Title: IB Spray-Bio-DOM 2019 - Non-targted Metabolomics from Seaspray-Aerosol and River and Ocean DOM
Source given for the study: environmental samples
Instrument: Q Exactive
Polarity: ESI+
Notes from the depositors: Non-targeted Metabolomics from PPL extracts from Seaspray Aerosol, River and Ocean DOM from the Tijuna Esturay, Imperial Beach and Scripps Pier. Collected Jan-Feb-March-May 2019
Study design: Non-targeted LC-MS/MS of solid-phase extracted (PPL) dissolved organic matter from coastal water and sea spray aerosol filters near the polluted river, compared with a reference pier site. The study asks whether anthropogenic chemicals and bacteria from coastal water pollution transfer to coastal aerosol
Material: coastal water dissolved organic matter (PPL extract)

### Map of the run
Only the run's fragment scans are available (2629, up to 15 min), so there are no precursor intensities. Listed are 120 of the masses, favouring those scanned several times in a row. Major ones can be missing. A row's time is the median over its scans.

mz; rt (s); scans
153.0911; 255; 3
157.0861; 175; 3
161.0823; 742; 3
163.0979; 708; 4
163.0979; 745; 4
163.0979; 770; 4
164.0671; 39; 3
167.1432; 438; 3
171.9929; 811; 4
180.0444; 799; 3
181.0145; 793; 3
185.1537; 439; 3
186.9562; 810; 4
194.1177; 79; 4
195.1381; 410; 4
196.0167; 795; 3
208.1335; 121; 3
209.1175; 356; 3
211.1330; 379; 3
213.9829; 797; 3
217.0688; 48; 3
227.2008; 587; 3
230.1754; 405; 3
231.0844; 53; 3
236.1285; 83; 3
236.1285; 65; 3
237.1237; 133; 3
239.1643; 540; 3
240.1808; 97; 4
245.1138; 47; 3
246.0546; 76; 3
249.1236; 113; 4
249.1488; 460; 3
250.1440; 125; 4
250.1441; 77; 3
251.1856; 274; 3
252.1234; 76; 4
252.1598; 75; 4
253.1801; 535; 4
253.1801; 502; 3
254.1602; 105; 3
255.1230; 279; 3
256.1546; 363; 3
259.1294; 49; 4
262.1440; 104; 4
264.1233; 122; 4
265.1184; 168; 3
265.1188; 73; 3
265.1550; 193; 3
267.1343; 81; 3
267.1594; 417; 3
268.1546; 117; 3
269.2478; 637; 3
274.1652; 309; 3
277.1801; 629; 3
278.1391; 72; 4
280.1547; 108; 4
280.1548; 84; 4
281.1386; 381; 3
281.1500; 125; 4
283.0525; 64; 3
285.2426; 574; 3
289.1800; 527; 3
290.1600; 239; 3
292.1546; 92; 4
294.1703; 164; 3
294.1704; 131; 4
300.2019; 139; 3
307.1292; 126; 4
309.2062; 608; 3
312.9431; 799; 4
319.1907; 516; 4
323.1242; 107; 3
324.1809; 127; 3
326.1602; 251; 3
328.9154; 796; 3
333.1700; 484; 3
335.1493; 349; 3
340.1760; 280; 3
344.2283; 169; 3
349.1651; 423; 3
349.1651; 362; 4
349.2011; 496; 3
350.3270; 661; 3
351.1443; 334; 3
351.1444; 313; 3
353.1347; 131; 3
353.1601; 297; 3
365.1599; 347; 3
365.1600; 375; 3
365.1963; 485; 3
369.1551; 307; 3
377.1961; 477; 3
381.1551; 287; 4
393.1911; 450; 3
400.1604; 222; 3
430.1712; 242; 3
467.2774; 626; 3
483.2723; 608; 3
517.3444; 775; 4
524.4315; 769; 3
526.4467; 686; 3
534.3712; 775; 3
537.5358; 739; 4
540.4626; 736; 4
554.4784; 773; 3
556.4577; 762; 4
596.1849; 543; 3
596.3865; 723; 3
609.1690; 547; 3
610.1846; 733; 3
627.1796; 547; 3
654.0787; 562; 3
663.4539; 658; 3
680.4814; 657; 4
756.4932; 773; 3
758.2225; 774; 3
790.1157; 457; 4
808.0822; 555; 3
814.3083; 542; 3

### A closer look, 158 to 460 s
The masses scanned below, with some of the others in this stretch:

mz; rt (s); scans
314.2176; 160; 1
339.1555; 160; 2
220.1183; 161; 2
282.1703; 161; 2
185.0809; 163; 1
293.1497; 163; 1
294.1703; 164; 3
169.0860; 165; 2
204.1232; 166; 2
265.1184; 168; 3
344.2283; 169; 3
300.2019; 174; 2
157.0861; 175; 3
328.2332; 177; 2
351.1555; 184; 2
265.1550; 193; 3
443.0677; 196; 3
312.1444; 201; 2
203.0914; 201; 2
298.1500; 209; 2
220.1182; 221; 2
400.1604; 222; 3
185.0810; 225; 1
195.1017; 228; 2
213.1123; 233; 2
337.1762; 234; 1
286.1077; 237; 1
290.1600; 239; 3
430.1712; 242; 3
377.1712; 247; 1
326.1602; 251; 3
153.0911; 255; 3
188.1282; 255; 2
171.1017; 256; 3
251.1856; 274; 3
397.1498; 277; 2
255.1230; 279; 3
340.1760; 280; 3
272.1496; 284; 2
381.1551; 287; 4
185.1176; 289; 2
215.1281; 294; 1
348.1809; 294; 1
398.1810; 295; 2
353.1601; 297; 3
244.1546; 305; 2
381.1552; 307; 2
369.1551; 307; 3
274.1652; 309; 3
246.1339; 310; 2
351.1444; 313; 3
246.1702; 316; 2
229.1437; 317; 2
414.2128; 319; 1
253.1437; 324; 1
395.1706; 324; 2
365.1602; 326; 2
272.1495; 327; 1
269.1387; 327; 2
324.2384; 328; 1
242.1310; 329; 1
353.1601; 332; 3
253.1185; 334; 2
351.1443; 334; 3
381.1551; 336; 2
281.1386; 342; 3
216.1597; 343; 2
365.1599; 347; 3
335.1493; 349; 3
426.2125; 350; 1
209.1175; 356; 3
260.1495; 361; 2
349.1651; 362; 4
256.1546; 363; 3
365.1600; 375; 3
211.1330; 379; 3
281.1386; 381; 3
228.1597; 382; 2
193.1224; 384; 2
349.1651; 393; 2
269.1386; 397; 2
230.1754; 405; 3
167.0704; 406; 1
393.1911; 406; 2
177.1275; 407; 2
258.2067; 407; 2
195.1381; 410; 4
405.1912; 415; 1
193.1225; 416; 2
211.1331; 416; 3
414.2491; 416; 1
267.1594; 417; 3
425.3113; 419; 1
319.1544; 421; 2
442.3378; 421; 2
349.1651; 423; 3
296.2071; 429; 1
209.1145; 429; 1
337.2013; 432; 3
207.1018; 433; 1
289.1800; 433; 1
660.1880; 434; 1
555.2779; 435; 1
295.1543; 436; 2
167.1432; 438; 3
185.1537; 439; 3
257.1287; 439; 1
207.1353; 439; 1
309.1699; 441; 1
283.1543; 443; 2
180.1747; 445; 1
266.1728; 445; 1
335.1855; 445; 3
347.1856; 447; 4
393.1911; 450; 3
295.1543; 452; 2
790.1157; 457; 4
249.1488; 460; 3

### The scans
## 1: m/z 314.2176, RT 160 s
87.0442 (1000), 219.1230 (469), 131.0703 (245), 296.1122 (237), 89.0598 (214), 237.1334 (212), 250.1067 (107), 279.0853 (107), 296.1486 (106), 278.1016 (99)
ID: The ion is C13H32NO7+. Another ion of the same compound would help confirm this.
Peaks: 87.0442 C4H7O2+ | 89.0598 C4H9O2+ | 131.0703 C6H11O3+ | 219.1230 C10H19O5+ | 237.1334 C10H21O6+

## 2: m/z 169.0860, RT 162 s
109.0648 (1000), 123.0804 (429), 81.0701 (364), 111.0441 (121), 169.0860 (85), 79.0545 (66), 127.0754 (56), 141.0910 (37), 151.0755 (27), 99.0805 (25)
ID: Level 3: related to the [M+H-H2O]+ ion of Vanylglycol, COc1cc(C(O)CO)ccc1O, with +H2 (+2.0157 Da). 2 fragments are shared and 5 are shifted. Ion formula C9H13O3+. Treat the relationship as a lead only.
Peaks: 79.0545 C6H7+ | 81.0701 C6H9+ | 109.0648 C7H9O+ | 111.0441 C6H7O2+ | 127.0754 C7H11O2+ | 151.0755 C9H11O2+ | 169.0860 C9H13O3+ precursor

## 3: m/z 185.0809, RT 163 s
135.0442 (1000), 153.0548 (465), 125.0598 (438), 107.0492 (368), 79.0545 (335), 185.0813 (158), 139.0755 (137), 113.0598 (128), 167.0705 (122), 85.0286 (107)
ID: The ion is C9H13O4+.
Peaks: 79.0545 C6H7+ | 85.0286 C4H5O2+ | 107.0492 C7H7O+ | 113.0598 C6H9O2+ | 125.0598 C7H9O2+ | 135.0442 C8H7O2+ | 139.0755 C8H11O2+ | 153.0548 C8H9O3+ | 167.0705 C9H11O3+ | 185.0813 C9H13O4+ precursor

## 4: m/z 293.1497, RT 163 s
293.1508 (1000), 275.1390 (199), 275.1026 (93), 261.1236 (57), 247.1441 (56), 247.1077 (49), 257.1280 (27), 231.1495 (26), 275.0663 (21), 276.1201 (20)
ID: The ion is C15H21N2O4+. Possibly formed in the source.
Peaks: 231.1495 C14H19N2O+ | 247.1077 C13H15N2O3+ | 247.1441 C14H19N2O2+ | 257.1280 C15H17N2O2+ | 261.1236 C14H17N2O3+ | 275.1390 C15H19N2O3+ | 293.1508 C15H21N2O4+ precursor

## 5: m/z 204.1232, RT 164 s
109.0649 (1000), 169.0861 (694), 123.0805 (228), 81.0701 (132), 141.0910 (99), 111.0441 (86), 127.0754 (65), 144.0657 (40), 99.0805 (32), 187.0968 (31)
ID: The ion is C9H18NO4+. Likely class: Lactones.
Peaks: 81.0701 C6H9+ | 109.0649 C7H9O+ | 111.0441 C6H7O2+ | 127.0754 C7H11O2+ | 141.0910 C8H13O2+ | 169.0861 C9H13O3+

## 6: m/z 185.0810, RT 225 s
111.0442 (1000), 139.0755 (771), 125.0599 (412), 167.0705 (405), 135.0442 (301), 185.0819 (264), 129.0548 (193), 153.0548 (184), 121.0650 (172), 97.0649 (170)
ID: The ion is C9H13O4+. This scan alone may not settle the call.
Peaks: 97.0649 C6H9O+ | 111.0442 C6H7O2+ | 121.0650 C8H9O+ | 125.0599 C7H9O2+ | 129.0548 C6H9O3+ | 135.0442 C8H7O2+ | 139.0755 C8H11O2+ | 153.0548 C8H9O3+ | 167.0705 C9H11O3+ | 185.0819 C9H13O4+ precursor

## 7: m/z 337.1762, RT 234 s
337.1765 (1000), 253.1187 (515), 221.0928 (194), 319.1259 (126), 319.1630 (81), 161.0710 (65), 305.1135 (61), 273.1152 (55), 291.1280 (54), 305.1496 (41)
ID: Ion formula probably C17H25N2O5+. This spectrum alone may not be enough to confirm it.
Peaks: 161.0710 C9H9N2O+ | 221.0928 C11H13N2O3+ | 253.1187 C12H17N2O4+ | 305.1496 C16H21N2O4+ | 337.1765 C17H25N2O5+ precursor

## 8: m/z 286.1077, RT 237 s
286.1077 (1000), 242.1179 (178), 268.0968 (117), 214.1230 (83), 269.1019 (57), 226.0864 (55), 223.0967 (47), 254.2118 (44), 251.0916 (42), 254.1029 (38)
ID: C16H16NO4+; most likely C16H15NO4 as [M+H]+. No structure assigned.
Peaks: 214.1230 C14H16NO+ | 226.0864 C14H12NO2+ | 242.1179 C15H16NO2+ | 268.0968 C16H14NO3+ | 286.1077 C16H16NO4+ precursor
Candidates for C16H15NO4 [M+H]+, with the chance of each: Coumarin 343, O=C(O)c1cc2cc3c4c(c2oc1=O)CCCN4CCC3 50% | COc1ccc(-c2cc(=O)c(C(=O)O)cn2C2CC2)cc1 9% | none of these 41%

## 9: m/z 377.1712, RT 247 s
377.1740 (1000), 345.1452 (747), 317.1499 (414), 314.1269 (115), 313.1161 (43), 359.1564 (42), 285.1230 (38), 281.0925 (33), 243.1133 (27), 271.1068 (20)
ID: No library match. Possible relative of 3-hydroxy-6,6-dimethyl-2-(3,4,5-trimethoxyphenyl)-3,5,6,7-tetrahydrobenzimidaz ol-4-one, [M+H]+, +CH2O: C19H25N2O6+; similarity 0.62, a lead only. Ranked ion formulas (unconfirmed): C19H25N2O6+, score 0.63. If right, neutral C19H24N2O6, [M+H]+. If C19H25N2O6+: assigned product ions: 345.1452 C18H21N2O5+, 317.1499 C17H21N2O4+, 285.1230 C16H17N2O3+, 281.0925 C16H13N2O3+. Losses from the precursor: CH4O to 345.1452, C2H4O2 to 317.1499.

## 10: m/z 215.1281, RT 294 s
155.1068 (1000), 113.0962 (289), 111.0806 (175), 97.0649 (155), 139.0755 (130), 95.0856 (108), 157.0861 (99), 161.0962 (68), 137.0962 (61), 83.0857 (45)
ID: Tentatively 8,10-dioxoundecanoic acid, CC(=O)CC(=O)CCCCCCC(=O)O (C11H18O4, [M+H]+).
Peaks: 83.0857 C6H11+ | 95.0856 C7H11+ | 97.0649 C6H9O+ | 111.0806 C7H11O+ | 113.0962 C7H13O+ | 137.0962 C9H13O+ | 139.0755 C8H11O2+ | 155.1068 C9H15O2+ | 157.0861 C8H13O3+ | 161.0962 C11H13O+
Candidates for C11H18O4 [M+H]+, with the chance of each: 8,10-dioxoundecanoic acid, CC(=O)CC(=O)CCCCCCC(=O)O 60% | 6,8-dioxononyl acetate, CC(=O)CC(=O)CCCCCOC(C)=O 3% | none of these 37%

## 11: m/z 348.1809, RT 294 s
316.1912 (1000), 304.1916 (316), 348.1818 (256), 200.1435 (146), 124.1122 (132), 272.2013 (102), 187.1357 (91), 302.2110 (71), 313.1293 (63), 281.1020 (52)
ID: Ion formula probably C19H26NO5+. Another ion of the same compound would help confirm this.

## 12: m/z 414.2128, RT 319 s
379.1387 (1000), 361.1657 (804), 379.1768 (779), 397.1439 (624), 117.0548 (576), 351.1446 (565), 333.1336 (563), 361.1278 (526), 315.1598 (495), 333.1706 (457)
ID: C20H32NO8+; most likely C20H28O8 as [M+NH4]+. No structure assigned.
Peaks: 117.0548 C5H9O3+ | 315.1598 C19H23O4+ | 333.1336 C18H21O6+ | 333.1706 C19H25O5+ | 351.1446 C18H23O7+ | 361.1657 C20H25O6+ | 379.1768 C20H27O7+

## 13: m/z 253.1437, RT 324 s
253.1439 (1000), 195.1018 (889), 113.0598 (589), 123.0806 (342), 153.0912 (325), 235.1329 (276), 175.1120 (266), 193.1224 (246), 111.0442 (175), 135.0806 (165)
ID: The ion is C14H21O4+.
Peaks: 111.0442 C6H7O2+ | 113.0598 C6H9O2+ | 135.0806 C9H11O+ | 153.0912 C9H13O2+ | 175.1120 C12H15O+ | 193.1224 C12H17O2+ | 195.1018 C11H15O3+ | 235.1329 C14H19O3+ | 253.1439 C14H21O4+ precursor

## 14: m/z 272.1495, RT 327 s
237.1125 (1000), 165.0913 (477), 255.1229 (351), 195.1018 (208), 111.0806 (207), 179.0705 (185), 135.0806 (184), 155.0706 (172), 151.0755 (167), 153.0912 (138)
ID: C13H22NO5+; most likely C13H18O5 as [M+NH4]+. No structure assigned.
Peaks: 111.0806 C7H11O+ | 135.0806 C9H11O+ | 151.0755 C9H11O2+ | 153.0912 C9H13O2+ | 155.0706 C8H11O3+ | 165.0913 C10H13O2+ | 179.0705 C10H11O3+ | 195.1018 C11H15O3+ | 237.1125 C13H17O4+ | 255.1229 C13H19O5+

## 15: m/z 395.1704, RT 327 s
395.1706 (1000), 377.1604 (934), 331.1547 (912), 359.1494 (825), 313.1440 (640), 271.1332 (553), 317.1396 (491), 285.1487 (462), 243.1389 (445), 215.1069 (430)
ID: The ion is C20H27O8+.
Peaks: 215.1069 C14H15O2+ | 243.1389 C16H19O2+ | 271.1332 C17H19O3+ | 285.1487 C18H21O3+ | 313.1440 C19H21O4+ | 317.1396 C18H21O5+ | 331.1547 C19H23O5+ | 359.1494 C20H23O6+ | 377.1604 C20H25O7+ | 395.1706 C20H27O8+ precursor

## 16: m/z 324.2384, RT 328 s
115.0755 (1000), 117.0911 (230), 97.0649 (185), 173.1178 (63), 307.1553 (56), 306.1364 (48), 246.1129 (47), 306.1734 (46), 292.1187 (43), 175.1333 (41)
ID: C15H34NO6+; most likely C15H30O6 as [M+NH4]+. No structure assigned.
Peaks: 97.0649 C6H9O+ | 115.0755 C6H11O2+ | 117.0911 C6H13O2+ | 173.1178 C9H17O3+ | 175.1333 C9H19O3+

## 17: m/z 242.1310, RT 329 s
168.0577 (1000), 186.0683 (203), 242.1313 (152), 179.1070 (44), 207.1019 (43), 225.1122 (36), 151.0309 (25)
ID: Best structure, with high confidence: threo-Dihydrobupropion, CC(NC(C)(C)C)C(O)c1cccc(Cl)c1 (C13H20ClNO, [M+H]+).
Peaks: 168.0577 C9H11ClN+ | 186.0683 C9H13ClNO+ (*NC(C)C(O)c1cccc(Cl)c1) | 242.1313 C13H21ClNO+ precursor
Candidates for C13H20ClNO [M+H]+, with the chance of each: threo-Dihydrobupropion, CC(NC(C)(C)C)C(O)c1cccc(Cl)c1 92% | none of these 8%

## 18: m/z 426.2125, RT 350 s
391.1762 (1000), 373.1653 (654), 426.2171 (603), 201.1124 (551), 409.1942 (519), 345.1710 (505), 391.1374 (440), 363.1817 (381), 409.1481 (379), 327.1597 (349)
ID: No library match. Ranked ion formulas (unconfirmed): C21H32NO8+, score 0.58. If C21H32NO8+: fragment formulas: 391.1762 C21H27O7+, 373.1653 C21H25O6+, 363.1817 C20H27O6+, 345.1710 C20H25O5+, 327.1597 C20H23O4+, 201.1124 C10H17O4+. Losses from the precursor: H2O + NH3 to 391.1762.

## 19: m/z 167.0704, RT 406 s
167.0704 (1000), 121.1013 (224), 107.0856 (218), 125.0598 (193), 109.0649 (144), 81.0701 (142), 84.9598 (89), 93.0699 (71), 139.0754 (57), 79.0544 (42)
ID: C9H11O3+; most likely C9H10O3 as [M+H]+. No structure assigned.
Peaks: 79.0544 C6H7+ | 81.0701 C6H9+ | 93.0699 C7H9+ | 109.0649 C7H9O+ | 125.0598 C7H9O2+ | 139.0754 C8H11O2+ | 167.0704 C9H11O3+ precursor

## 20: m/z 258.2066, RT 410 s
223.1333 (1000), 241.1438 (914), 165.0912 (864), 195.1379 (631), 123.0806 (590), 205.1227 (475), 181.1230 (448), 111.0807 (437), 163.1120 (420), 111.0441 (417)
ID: C14H28NO3+; most likely C14H24O3 as [M+NH4]+. No structure assigned. This scan alone may not settle the call.
Peaks: 111.0441 C6H7O2+ | 111.0807 C7H11O+ | 163.1120 C11H15O+ | 181.1230 C11H17O2+ | 195.1379 C12H19O2+

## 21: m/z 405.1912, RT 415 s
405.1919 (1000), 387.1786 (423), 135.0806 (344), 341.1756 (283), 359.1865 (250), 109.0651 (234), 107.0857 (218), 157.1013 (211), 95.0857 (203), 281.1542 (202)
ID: C22H29O7+; most likely C22H28O7 as [M+H]+. No structure assigned.
Peaks: 95.0857 C7H11+ | 107.0857 C8H11+ | 109.0651 C7H9O+ | 135.0806 C9H11O+ | 157.1013 C12H13+ | 281.1542 C19H21O2+ | 341.1756 C21H25O4+ | 359.1865 C21H27O5+ | 405.1919 C22H29O7+ precursor

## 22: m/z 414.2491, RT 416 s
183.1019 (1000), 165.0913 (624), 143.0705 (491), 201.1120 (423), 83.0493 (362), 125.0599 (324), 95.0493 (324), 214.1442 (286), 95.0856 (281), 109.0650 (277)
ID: C21H36NO7+; most likely C21H35NO7 as [M+H]+. No structure assigned.
Peaks: 83.0493 C5H7O+ | 95.0493 C6H7O+ | 95.0856 C7H11+ | 109.0650 C7H9O+ | 125.0599 C7H9O2+ | 143.0705 C7H11O3+ | 165.0913 C10H13O2+ | 183.1019 C10H15O3+ | 201.1120 C10H17O4+ | 214.1442 C11H20NO3+

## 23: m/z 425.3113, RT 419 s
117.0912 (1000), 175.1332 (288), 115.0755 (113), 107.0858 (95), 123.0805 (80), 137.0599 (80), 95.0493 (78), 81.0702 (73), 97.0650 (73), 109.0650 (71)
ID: [M+H]+ of C21H44O8; probably PPG (7), CC(O)COC(C)COC(C)COC(C)COC(C)COC(C)COC(C)CO or a near isomer.
Peaks: 81.0702 C6H9+ | 95.0493 C6H7O+ | 97.0650 C6H9O+ | 107.0858 C8H11+ | 109.0650 C7H9O+ | 115.0755 C6H11O2+ | 117.0912 C6H13O2+ | 137.0599 C8H9O2+ | 175.1332 C9H19O3+
Candidates for C21H44O8 [M+H]+, with the chance of each: PPG (7), CC(O)COC(C)COC(C)COC(C)COC(C)COC(C)COC(C)CO 29% | CC(O)COCC(C)OCC(C)OCC(C)OCC(C)OCC(C)OCC(C)O 5% | OCCCOCCCOCCCOCCCOCCCOCCCOCCCO 4% | none of these 62%

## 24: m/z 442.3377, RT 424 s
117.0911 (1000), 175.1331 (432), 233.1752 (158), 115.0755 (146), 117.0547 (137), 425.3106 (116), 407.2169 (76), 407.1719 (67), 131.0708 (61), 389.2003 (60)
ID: Elutes with scan 23, and the two masses fit one molecule, C21H44O8, as [M+H]+ there and [M+NH4]+ here. Tentatively PPG (7), CC(O)COC(C)COC(C)COC(C)COC(C)COC(C)COC(C)CO (C21H44O8, [M+NH4]+).
Peaks: 115.0755 C6H11O2+ | 117.0547 C5H9O3+ | 117.0911 C6H13O2+ | 131.0708 C6H11O3+ | 175.1331 C9H19O3+ | 233.1752 C12H25O4+ | 425.3106 C21H45O8+
Candidates for C21H44O8 [M+NH4]+, with the chance of each: PPG (7), CC(O)COC(C)COC(C)COC(C)COC(C)COC(C)COC(C)CO 63% | CC(O)COCC(C)OCC(C)OCC(C)OCC(C)OCC(C)OCC(C)O 4% | none of these 33%

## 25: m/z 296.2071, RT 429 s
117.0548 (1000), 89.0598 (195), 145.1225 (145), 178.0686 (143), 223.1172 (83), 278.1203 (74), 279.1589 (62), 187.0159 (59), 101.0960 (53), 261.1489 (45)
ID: C13H30NO6+; most likely C13H26O6 as [M+NH4]+. No structure assigned.
Peaks: 89.0598 C4H9O2+ | 101.0960 C6H13O+ | 117.0548 C5H9O3+ | 145.1225 C8H17O2+ | 223.1172 C9H19O6+
Candidates for C13H26O6 [M+NH4]+, with the chance of each: methyl 2-[2-[2-(2-butoxyethoxy)ethoxy]ethoxy]acetate, CCCCOCCOCCOCCOCC(=O)OC 44% | 3-[2-[2-(2-butoxyethoxy)ethoxy]ethoxy]propanoic acid, CCCCOCCOCCOCCOCCC(=O)O 3% | none of these 53%

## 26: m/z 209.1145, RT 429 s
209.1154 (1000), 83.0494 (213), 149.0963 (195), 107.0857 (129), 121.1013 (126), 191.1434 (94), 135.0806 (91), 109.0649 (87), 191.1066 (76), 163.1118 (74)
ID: Ion formula probably C10H18NaO3+. This scan alone may not settle the call.
Peaks: 83.0494 C5H7O+ | 107.0857 C8H11+ | 109.0649 C7H9O+ | 135.0806 C9H11O+ | 149.0963 C10H13O+ | 209.1154 C10H18NaO3+ precursor

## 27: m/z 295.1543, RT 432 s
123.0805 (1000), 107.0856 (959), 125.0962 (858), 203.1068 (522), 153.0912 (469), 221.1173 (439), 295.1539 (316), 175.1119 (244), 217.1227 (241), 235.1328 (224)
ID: The ion is C16H23O5+.
Peaks: 107.0856 C8H11+ | 125.0962 C8H13O+ | 153.0912 C9H13O2+ | 175.1119 C12H15O+ | 203.1068 C13H15O2+ | 217.1227 C14H17O2+ | 221.1173 C13H17O3+ | 235.1328 C14H19O3+ | 295.1539 C16H23O5+ precursor

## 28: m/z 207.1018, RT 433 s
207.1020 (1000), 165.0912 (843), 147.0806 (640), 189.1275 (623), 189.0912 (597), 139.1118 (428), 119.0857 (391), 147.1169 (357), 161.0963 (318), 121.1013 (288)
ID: The ion is C12H15O3+.
Peaks: 119.0857 C9H11+ | 147.0806 C10H11O+ | 161.0963 C11H13O+ | 165.0912 C10H13O2+ | 189.0912 C12H13O2+ | 207.1020 C12H15O3+ precursor

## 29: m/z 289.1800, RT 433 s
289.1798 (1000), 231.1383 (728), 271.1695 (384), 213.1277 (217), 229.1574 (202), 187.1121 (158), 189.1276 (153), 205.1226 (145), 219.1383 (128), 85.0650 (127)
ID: The ion is C18H25O3+.
Peaks: 85.0650 C5H9O+ | 187.1121 C13H15O+ | 189.1276 C13H17O+ | 205.1226 C13H17O2+ | 213.1277 C15H17O+ | 219.1383 C14H19O2+ | 231.1383 C15H19O2+ | 271.1695 C18H23O2+ | 289.1798 C18H25O3+ precursor

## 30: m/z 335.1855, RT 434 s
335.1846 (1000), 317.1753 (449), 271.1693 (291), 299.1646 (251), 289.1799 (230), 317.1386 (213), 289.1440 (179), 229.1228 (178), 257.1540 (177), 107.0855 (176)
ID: The ion is C19H27O5+.
Peaks: 107.0855 C8H11+ | 229.1228 C15H17O2+ | 257.1540 C17H21O2+ | 271.1693 C18H23O2+ | 289.1440 C17H21O4+ | 289.1799 C18H25O3+ | 299.1646 C19H23O3+ | 317.1753 C19H25O4+ | 335.1846 C19H27O5+ precursor

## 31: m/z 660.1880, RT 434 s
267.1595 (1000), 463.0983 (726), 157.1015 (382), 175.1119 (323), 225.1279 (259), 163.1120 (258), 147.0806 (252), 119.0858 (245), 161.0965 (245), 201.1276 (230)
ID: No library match. Ranked ion formulas (unconfirmed): C38H30NO10+, score 0.19. Low-mass fragments fit 163.1120 C11H15O+, 157.1015 C12H13+, 119.0858 C9H11+.

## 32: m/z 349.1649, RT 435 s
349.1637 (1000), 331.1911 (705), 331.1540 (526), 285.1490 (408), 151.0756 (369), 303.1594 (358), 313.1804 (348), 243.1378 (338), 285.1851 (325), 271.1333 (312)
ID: C19H25O6+; most likely C19H24O6 as [M+H]+. No structure assigned.
Peaks: 151.0756 C9H11O2+ | 243.1378 C16H19O2+ | 271.1333 C17H19O3+ | 285.1490 C18H21O3+ | 303.1594 C18H23O4+ | 331.1540 C19H23O5+ | 349.1637 C19H25O6+ precursor

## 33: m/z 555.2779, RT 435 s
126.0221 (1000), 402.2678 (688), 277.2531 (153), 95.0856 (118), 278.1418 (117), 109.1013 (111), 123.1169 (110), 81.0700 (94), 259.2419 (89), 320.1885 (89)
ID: C24H47N2O8S2+; most likely C24H46N2O8S2 as [M+H]+. No structure assigned.
Peaks: 81.0700 C6H9+ | 95.0856 C7H11+ | 109.1013 C8H13+ | 123.1169 C9H15+ | 126.0221 C2H8NO3S+ | 259.2419 C19H31+ | 277.2531 C19H33O+ | 320.1885 C15H30NO4S+ | 402.2678 C21H40NO4S+

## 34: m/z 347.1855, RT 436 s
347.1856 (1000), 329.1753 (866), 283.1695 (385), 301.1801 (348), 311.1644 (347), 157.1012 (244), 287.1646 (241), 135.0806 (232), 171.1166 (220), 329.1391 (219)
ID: The ion is C20H27O5+.
Peaks: 135.0806 C9H11O+ | 157.1012 C12H13+ | 171.1166 C13H15+ | 283.1695 C19H23O2+ | 287.1646 C18H23O3+ | 301.1801 C19H25O3+ | 311.1644 C20H23O3+ | 329.1753 C20H25O4+ | 347.1856 C20H27O5+ precursor

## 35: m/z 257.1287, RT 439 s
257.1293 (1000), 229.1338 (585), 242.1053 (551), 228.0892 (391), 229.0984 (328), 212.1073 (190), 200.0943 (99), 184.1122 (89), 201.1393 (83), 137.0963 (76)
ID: The ion is C15H17N2O2+.
Peaks: 137.0963 C9H13O+ | 184.1122 C13H14N+ | 200.0943 C12H12N2O+• | 201.1393 C13H17N2+ | 212.1073 C14H14NO+ | 228.0892 C13H12N2O2+• | 229.0984 C13H13N2O2+ | 229.1338 C14H17N2O+ | 242.1053 C14H14N2O2+• | 257.1293 C15H17N2O2+ precursor

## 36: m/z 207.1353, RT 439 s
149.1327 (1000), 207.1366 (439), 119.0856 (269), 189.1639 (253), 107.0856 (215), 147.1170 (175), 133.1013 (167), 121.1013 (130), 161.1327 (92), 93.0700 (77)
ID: C11H20NaO2+; most likely C11H20O2 as [M+Na]+. No structure assigned. Another ion of the same compound would help confirm this.
Peaks: 93.0700 C7H9+ | 107.0856 C8H11+ | 119.0856 C9H11+ | 133.1013 C10H13+ | 147.1170 C11H15+ | 149.1327 C11H17+ | 207.1366 C11H20NaO2+ precursor

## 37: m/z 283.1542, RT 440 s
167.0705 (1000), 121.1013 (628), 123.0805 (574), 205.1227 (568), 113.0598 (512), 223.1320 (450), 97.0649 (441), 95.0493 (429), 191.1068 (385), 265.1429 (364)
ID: The ion is C15H23O5+.
Peaks: 95.0493 C6H7O+ | 97.0649 C6H9O+ | 113.0598 C6H9O2+ | 167.0705 C9H11O3+ | 191.1068 C12H15O2+ | 205.1227 C13H17O2+ | 265.1429 C15H21O4+

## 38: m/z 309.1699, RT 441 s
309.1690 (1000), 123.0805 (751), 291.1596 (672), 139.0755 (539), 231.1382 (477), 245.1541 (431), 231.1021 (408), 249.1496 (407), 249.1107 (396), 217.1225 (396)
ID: The ion is C17H25O5+.
Peaks: 139.0755 C8H11O2+ | 217.1225 C14H17O2+ | 231.1021 C14H15O3+ | 231.1382 C15H19O2+ | 245.1541 C16H21O2+ | 249.1496 C15H21O3+ | 291.1596 C17H23O4+ | 309.1690 C17H25O5+ precursor

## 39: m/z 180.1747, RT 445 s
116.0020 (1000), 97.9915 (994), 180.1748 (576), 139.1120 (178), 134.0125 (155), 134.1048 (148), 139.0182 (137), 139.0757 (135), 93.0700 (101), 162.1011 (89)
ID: The ion is C12H22N+. This scan alone may not settle the call. Some main peaks are unassigned, so the spectrum may be mixed.

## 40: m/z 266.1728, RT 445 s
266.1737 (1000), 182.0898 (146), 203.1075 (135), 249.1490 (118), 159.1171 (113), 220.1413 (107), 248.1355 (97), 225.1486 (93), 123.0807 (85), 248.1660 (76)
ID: The ion is C13H25NNaO3+. Another ion of the same compound would help confirm this.
Peaks: 159.1171 C12H15+ | 225.1486 C13H21O3+ | 266.1737 C13H25NNaO3+ precursor

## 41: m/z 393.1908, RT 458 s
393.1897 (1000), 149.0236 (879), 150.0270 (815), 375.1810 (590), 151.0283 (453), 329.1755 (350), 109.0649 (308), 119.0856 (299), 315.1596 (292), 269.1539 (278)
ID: C21H29O7+; most likely C21H28O7 as [M+H]+. No structure assigned.
Peaks: 109.0649 C7H9O+ | 119.0856 C9H11+ | 149.0236 C8H5O3+ | 269.1539 C18H21O2+ | 315.1596 C19H23O4+ | 329.1755 C20H25O4+ | 375.1810 C21H27O6+ | 393.1897 C21H29O7+ precursor
Candidates for C21H28O7 [M+H]+, with the chance of each: Picrasin G, COC1=C(C)C2(O)CC(=O)OC3CC4C(C)CC(O)C(=O)C4(C)C(C1=O)C32C 8% | COC1C(=O)C=C(C)C2CC3OC(=O)CC4C(C)C(O)C5(O)OCC34C5C21C 4% | Nothospondin, COC1=C(C)C2CC(=O)OC3CC4C(C)C(O)C(O)C(=O)C4(C)C(C1=O)C32C 3% | none of these 85%

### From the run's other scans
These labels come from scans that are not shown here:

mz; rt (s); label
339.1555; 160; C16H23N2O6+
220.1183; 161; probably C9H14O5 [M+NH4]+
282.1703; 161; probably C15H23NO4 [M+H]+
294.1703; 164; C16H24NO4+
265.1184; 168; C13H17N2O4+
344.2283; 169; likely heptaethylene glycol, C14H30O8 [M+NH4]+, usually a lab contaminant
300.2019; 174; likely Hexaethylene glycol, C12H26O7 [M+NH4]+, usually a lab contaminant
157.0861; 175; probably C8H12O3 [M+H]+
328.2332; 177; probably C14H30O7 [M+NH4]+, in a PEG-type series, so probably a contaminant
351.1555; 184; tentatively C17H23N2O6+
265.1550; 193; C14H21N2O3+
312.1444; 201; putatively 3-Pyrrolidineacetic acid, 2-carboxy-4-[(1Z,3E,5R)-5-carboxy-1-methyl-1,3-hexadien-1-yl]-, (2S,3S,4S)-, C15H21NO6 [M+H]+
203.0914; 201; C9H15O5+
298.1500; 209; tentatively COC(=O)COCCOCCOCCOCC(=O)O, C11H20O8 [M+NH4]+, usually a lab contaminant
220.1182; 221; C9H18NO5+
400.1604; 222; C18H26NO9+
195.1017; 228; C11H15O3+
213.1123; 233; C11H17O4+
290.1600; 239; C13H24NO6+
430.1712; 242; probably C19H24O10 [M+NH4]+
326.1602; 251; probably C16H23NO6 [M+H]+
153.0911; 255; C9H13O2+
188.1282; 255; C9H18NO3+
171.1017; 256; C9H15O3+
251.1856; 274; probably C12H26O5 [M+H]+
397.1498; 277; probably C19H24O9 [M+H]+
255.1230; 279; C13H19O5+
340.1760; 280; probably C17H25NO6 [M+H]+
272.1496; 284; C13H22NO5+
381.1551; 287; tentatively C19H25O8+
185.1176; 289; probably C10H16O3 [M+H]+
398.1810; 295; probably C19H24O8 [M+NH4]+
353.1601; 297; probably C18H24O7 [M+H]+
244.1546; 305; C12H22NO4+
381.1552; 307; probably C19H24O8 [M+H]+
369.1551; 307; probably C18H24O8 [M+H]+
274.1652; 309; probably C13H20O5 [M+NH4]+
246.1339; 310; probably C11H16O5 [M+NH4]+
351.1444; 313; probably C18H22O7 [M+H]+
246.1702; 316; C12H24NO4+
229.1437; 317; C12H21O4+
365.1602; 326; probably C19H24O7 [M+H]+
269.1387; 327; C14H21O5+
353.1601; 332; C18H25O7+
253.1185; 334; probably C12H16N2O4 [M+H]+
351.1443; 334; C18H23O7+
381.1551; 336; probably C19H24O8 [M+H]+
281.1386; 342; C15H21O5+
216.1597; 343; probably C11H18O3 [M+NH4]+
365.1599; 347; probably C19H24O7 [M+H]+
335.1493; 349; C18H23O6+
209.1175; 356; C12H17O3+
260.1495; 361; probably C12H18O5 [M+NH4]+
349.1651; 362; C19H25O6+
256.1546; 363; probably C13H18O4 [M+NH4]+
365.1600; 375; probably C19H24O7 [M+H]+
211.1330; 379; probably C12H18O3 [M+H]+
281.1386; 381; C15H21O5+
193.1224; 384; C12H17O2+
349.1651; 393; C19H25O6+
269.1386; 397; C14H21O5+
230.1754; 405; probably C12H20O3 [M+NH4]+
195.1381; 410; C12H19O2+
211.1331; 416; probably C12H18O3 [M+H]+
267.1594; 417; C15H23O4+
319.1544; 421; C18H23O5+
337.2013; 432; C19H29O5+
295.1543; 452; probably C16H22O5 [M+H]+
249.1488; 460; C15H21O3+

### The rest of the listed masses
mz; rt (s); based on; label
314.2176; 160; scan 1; probably C13H32NO7+
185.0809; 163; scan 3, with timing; probably [M+H-H2O]+ of the molecule that gives 220.1183 (C9H14O5)
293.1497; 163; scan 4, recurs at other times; C15H21N2O4+ (perhaps background, or a peak's tail)
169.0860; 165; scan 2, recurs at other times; C9H13O3+ (perhaps background, or a peak's tail)
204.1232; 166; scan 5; C9H18NO4+
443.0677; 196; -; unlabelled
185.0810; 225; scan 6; probably C9H13O4+
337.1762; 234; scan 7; tentatively C17H25N2O5+
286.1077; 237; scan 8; probably C16H15NO4 [M+H]+
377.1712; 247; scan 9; unlabelled
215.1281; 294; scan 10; tentatively 8,10-dioxoundecanoic acid, C11H18O4 [M+H]+
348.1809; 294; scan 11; tentatively C19H26NO5+
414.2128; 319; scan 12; probably C20H28O8 [M+NH4]+
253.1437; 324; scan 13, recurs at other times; C14H21O4+ (perhaps background, or a peak's tail)
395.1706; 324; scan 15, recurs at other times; C20H27O8+ (perhaps background, or a peak's tail)
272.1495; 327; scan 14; probably C13H18O5 [M+NH4]+
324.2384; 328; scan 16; probably C15H30O6 [M+NH4]+
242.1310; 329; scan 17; threo-Dihydrobupropion, C13H20ClNO [M+H]+
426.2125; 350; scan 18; unlabelled
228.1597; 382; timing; probably [M+NH4]+ of the molecule that gives 211.1330 (C12H18O3)
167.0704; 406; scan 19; probably C9H10O3 [M+H]+
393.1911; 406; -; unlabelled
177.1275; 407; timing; probably [M+H-2H2O]+ of the molecule that gives 230.1754 (C12H20O3)
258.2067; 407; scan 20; probably C14H24O3 [M+NH4]+
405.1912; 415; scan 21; probably C22H28O7 [M+H]+
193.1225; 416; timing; probably [M+H-H2O]+ of the molecule that gives 211.1331 (C12H18O3)
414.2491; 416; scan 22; probably C21H35NO7 [M+H]+
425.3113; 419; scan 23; likely PPG (7) or an isomer, C21H44O8 [M+H]+, usually a lab contaminant
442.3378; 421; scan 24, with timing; probably [M+NH4]+ of the molecule that gives 425.3113 (likely PPG (7) or an isomer), usually a lab contaminant
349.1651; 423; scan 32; probably C19H24O6 [M+H]+
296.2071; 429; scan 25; probably C13H26O6 [M+NH4]+
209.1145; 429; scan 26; tentatively C10H18NaO3+
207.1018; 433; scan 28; C12H15O3+
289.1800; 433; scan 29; C18H25O3+
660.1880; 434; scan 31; unlabelled
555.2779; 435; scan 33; probably C24H46N2O8S2 [M+H]+
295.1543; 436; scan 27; C16H23O5+
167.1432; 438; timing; probably [M+H-H2O]+ of the molecule that gives 207.1353 (C11H20O2)
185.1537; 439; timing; probably [M+H]+ of the molecule that gives 207.1353 (C11H20O2)
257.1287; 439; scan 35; C15H17N2O2+
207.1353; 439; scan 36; probably C11H20O2 [M+Na]+
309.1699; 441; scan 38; C17H25O5+
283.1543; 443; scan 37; C15H23O5+
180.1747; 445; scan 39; probably C12H22N+ (the spectrum may be mixed)
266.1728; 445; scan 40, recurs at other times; probably C13H25NNaO3+ (perhaps background, or a peak's tail)
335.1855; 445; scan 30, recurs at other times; C19H27O5+ (perhaps background, or a peak's tail)
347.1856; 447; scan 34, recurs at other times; C20H27O5+ (perhaps background, or a peak's tail)
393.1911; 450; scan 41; probably C21H28O7 [M+H]+
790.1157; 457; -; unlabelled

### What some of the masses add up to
- At 161 s, 2 masses probably come from one molecule, C9H14O5: 220.1183 [M+NH4]+ and 185.0809 [M+H-H2O]+.
- At 379 s, 2 masses probably come from one molecule, C12H18O3: 211.1330 [M+H]+ and 228.1597 [M+NH4]+.
- At 405 s, 2 masses probably come from one molecule, C12H20O3: 230.1754 [M+NH4]+ and 177.1275 [M+H-2H2O]+.
- At 416 s, 2 masses probably come from one molecule, C12H18O3: 211.1331 [M+H]+ and 193.1225 [M+H-H2O]+.
- At 419 s, 2 masses probably come from one molecule, likely PPG (7) or an isomer (C21H44O8), usually a lab contaminant: 425.3113 [M+H]+ and 442.3378 [M+NH4]+.
- At 439 s, 3 masses probably come from one molecule, C11H20O2: 207.1353 [M+Na]+, 185.1537 [M+H]+ and 167.1432 [M+H-H2O]+.